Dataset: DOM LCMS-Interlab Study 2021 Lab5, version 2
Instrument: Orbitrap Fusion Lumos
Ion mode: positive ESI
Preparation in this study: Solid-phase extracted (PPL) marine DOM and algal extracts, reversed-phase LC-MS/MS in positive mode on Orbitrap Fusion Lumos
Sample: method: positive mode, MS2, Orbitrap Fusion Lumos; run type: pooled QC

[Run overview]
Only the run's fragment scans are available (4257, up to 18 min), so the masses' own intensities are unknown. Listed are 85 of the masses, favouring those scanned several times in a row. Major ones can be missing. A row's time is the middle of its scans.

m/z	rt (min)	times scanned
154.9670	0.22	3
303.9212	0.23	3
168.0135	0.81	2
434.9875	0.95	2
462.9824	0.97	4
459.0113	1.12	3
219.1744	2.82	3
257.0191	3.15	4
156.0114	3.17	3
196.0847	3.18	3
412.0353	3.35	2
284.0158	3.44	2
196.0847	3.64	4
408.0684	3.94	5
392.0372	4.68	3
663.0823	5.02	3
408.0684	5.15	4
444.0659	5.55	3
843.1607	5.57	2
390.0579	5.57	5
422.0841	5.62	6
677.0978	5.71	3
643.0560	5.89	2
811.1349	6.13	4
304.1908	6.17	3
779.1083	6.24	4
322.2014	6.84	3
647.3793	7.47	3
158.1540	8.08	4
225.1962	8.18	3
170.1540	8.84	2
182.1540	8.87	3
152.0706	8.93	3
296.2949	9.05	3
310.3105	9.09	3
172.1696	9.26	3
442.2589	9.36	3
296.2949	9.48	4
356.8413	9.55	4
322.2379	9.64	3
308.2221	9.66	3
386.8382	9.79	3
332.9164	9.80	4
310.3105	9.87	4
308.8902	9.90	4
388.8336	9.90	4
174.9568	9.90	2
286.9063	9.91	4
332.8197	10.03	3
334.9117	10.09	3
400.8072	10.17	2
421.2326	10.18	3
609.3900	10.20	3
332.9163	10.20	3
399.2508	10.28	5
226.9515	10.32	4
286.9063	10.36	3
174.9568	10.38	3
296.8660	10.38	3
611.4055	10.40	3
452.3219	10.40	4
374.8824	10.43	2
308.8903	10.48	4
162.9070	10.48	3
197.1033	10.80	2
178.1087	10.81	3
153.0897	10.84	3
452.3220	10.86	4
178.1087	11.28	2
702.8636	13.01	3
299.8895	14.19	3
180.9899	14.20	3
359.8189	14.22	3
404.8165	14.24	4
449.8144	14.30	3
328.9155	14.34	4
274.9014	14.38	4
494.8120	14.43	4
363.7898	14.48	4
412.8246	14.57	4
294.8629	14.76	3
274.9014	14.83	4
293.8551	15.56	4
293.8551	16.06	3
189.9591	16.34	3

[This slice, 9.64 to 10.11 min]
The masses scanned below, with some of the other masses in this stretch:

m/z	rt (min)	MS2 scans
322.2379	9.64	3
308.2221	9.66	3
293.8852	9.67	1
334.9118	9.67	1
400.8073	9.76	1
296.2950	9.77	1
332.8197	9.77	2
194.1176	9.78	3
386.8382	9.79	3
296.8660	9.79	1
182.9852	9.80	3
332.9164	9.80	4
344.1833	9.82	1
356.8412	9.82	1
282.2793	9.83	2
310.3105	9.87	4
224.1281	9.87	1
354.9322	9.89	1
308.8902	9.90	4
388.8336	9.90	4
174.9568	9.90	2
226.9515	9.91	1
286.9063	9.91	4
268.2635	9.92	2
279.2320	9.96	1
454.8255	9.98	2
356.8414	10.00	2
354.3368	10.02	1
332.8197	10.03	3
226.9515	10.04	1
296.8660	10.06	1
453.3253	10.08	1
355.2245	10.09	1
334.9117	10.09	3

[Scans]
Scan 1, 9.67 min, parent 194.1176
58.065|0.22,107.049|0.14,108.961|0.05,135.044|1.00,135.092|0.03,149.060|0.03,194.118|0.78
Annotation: C11H16NO2+; most likely C11H16NO2 as [M]+. No structure assigned.
Structure candidates for C11H16NO2 [M]+, most likely first: (4-carboxyphenyl)methyl-trimethylazanium, C[N+](C)(C)Cc1ccc(C(=O)O)cc1 0.57; (3-carboxyphenyl)methyl-trimethylazanium, C[N+](C)(C)Cc1cccc(C(=O)O)c1 0.06; not listed 0.37
Peaks: 58.065 = C3H8N+; 107.049 = C7H7O+; 135.044 = C8H7O2+; 194.118 = C11H16NO2+ precursor

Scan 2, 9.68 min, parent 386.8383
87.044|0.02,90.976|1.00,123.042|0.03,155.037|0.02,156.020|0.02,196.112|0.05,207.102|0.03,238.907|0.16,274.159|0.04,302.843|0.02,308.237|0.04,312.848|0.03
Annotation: Reads as inorganic or metal-containing ion.

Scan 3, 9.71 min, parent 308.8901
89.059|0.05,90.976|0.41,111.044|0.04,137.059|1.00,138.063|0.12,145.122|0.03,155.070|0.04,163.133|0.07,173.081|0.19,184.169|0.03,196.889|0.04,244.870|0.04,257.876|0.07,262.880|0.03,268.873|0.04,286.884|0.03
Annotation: No formula scored well. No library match.

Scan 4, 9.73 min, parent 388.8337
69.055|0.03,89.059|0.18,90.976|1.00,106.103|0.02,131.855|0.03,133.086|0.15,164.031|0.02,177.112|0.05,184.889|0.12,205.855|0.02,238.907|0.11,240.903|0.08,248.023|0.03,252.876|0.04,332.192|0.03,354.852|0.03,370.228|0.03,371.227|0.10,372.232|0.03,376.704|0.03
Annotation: Reads as inorganic or metal-containing ion.

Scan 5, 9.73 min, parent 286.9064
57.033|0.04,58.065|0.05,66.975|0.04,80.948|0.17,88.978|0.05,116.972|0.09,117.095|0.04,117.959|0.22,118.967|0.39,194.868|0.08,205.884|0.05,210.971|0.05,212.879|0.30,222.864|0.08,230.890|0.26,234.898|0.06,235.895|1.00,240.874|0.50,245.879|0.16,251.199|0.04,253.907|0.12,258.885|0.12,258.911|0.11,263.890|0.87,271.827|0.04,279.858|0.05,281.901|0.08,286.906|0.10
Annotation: Reads as inorganic or metal-containing ion.

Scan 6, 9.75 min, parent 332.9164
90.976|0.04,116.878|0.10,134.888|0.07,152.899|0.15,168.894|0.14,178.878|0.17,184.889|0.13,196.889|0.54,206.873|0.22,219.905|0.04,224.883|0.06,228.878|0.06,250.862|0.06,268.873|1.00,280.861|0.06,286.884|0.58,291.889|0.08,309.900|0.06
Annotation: Reads as inorganic or metal-containing ion.

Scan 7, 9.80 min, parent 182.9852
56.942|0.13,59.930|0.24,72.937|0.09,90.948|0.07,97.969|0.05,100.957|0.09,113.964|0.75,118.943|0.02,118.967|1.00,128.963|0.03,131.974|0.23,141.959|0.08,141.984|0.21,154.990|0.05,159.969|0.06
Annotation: Reads as inorganic or metal-containing ion.

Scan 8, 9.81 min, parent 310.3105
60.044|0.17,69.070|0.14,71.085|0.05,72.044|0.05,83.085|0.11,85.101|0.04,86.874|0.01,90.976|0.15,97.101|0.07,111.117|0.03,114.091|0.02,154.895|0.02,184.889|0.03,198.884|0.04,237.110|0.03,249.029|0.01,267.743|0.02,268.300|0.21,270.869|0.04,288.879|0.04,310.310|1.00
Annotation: The ion is C20H40NO+.
Peaks: 60.044 = C2H6NO+; 69.070 = C5H9+; 71.085 = C5H11+; 72.044 = C3H6NO+; 83.085 = C6H11+; 85.101 = C6H13+; 97.101 = C7H13+; 111.117 = C8H15+; 114.091 = C6H12NO+; 268.300 = C18H38N+; 310.310 = C20H40NO+ precursor

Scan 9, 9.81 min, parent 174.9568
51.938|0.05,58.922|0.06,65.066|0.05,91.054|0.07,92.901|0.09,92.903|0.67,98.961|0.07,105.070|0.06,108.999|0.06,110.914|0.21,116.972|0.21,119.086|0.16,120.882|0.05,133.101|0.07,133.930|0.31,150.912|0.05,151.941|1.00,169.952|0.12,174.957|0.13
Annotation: Reads as inorganic or metal-containing ion.

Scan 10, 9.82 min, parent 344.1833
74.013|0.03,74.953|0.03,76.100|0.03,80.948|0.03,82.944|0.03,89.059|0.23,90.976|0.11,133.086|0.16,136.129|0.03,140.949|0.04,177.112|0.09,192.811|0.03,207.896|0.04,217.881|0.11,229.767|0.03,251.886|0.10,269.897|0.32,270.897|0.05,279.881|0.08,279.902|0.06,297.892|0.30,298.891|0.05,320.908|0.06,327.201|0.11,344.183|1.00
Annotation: No formula scored well. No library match.

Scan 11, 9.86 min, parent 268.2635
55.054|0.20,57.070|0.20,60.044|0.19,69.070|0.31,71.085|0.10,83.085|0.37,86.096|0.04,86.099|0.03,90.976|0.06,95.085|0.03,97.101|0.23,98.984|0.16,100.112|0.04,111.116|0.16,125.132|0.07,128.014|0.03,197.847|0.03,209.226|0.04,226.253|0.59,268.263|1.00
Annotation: Best ion formula, uncertain: C17H34NO+.
Peaks: 55.054 = C4H7+; 57.070 = C4H9+; 60.044 = C2H6NO+; 69.070 = C5H9+; 71.085 = C5H11+; 83.085 = C6H11+; 86.096 = C5H12N+; 95.085 = C7H11+; 97.101 = C7H13+; 100.112 = C6H14N+; 111.116 = C8H15+; 125.132 = C9H17+; 209.226 = C15H29+; 226.253 = C15H32N+; 268.263 = C17H34NO+ precursor

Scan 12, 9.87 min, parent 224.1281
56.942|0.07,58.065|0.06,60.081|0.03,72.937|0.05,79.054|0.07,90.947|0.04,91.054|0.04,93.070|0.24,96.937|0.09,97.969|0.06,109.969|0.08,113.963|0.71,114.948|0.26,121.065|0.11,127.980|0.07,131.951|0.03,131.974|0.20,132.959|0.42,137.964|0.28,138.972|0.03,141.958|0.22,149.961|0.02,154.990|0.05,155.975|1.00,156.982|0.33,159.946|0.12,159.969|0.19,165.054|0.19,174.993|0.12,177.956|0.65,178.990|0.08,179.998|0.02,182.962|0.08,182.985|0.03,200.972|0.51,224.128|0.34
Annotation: Best ion formula, uncertain: C12H18NO3+. This spectrum alone may not be enough to confirm it. Some main peaks are unassigned, so the spectrum may be mixed.

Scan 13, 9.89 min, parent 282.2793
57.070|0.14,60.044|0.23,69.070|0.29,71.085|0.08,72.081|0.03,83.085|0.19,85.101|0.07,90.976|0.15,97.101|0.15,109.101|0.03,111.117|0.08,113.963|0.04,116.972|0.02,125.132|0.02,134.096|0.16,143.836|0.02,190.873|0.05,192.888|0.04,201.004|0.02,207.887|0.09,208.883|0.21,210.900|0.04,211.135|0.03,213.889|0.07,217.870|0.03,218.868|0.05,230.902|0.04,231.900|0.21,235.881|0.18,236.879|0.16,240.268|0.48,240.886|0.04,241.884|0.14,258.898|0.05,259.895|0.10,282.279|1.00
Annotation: The ion is C18H36NO+.
Structure candidates, most likely first: CCCCCCC=CCCCCCCCCNC(C)=O as [M+H]+ (in silico) 0.09; N-[(2S,3R)-3-hydroxyhexadecan-2-yl]acetamide, CCCCCCCCCCCCCC(O)C(C)NC(C)=O as [M+H-H2O]+ 0.03; not listed 0.88
Peaks: 57.070 = C4H9+; 60.044 = C2H6NO+; 69.070 = C5H9+; 71.085 = C5H11+; 72.081 = C4H10N+; 83.085 = C6H11+; 85.101 = C6H13+; 97.101 = C7H13+; 109.101 = C8H13+; 111.117 = C8H15+; 125.132 = C9H17+; 240.268 = C16H34N+; 282.279 = C18H36NO+ precursor

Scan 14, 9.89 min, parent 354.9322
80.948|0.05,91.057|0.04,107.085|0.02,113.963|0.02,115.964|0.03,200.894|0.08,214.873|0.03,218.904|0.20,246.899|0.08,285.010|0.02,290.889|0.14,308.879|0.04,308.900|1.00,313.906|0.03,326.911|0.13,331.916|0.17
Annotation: Reads as inorganic or metal-containing ion.

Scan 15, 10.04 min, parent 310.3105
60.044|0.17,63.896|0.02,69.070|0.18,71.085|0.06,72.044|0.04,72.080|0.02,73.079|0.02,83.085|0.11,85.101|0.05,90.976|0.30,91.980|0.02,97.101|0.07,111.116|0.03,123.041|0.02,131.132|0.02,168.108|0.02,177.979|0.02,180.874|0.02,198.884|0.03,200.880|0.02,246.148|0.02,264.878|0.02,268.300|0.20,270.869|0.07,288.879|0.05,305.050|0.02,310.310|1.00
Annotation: The ion is C20H40NO+.
Peaks: 60.044 = C2H6NO+; 69.070 = C5H9+; 71.085 = C5H11+; 72.044 = C3H6NO+; 72.080 = C4H10N+; 83.085 = C6H11+; 85.101 = C6H13+; 97.101 = C7H13+; 111.116 = C8H15+; 268.300 = C18H38N+; 310.310 = C20H40NO+ precursor

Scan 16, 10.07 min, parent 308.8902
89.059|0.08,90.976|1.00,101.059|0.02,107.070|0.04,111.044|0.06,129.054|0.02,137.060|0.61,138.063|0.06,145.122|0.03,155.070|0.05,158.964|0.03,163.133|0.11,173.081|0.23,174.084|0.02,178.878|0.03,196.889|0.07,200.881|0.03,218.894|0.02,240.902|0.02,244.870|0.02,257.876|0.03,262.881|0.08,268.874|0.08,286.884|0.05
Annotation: No formula scored well. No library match.

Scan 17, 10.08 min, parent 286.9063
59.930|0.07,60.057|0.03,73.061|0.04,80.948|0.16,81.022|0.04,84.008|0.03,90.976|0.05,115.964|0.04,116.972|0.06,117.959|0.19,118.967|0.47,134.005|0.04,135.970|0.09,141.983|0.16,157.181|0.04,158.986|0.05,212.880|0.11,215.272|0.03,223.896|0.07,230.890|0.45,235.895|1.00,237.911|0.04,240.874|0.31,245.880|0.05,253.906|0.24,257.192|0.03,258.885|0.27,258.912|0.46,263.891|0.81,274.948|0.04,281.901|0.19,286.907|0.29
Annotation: Reads as inorganic or metal-containing ion.

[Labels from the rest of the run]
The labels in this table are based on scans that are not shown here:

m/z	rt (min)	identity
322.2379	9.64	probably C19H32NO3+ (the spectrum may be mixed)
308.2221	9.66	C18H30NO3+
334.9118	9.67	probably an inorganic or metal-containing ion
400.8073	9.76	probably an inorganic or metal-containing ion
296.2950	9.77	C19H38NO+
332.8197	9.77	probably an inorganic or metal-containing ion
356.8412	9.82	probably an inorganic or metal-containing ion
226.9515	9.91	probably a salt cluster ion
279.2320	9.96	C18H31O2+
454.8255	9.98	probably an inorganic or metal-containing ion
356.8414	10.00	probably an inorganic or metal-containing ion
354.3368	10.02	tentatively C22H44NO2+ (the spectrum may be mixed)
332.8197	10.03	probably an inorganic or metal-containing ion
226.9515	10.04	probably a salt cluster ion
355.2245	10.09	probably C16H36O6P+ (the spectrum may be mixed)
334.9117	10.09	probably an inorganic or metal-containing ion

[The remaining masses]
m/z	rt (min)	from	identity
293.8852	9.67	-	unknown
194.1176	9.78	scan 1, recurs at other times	probably C11H16NO2 [M]+ (perhaps background, or a peak's tail)
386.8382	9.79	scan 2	probably an inorganic or metal-containing ion
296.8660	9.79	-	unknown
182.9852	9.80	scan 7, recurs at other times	probably an inorganic or metal-containing ion (perhaps background, or a peak's tail)
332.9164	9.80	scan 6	probably an inorganic or metal-containing ion
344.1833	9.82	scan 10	unknown
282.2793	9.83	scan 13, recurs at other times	C18H36NO+ (perhaps background, or a peak's tail)
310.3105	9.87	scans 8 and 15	C20H40NO+
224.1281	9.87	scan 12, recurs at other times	tentatively C12H18NO3+ (the spectrum may be mixed) (perhaps background, or a peak's tail)
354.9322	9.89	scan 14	probably an inorganic or metal-containing ion
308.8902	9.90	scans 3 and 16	unknown
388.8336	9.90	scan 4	probably an inorganic or metal-containing ion
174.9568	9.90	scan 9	probably an inorganic or metal-containing ion
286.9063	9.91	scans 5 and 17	probably an inorganic or metal-containing ion
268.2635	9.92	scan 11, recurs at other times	tentatively C17H34NO+ (perhaps background, or a peak's tail)
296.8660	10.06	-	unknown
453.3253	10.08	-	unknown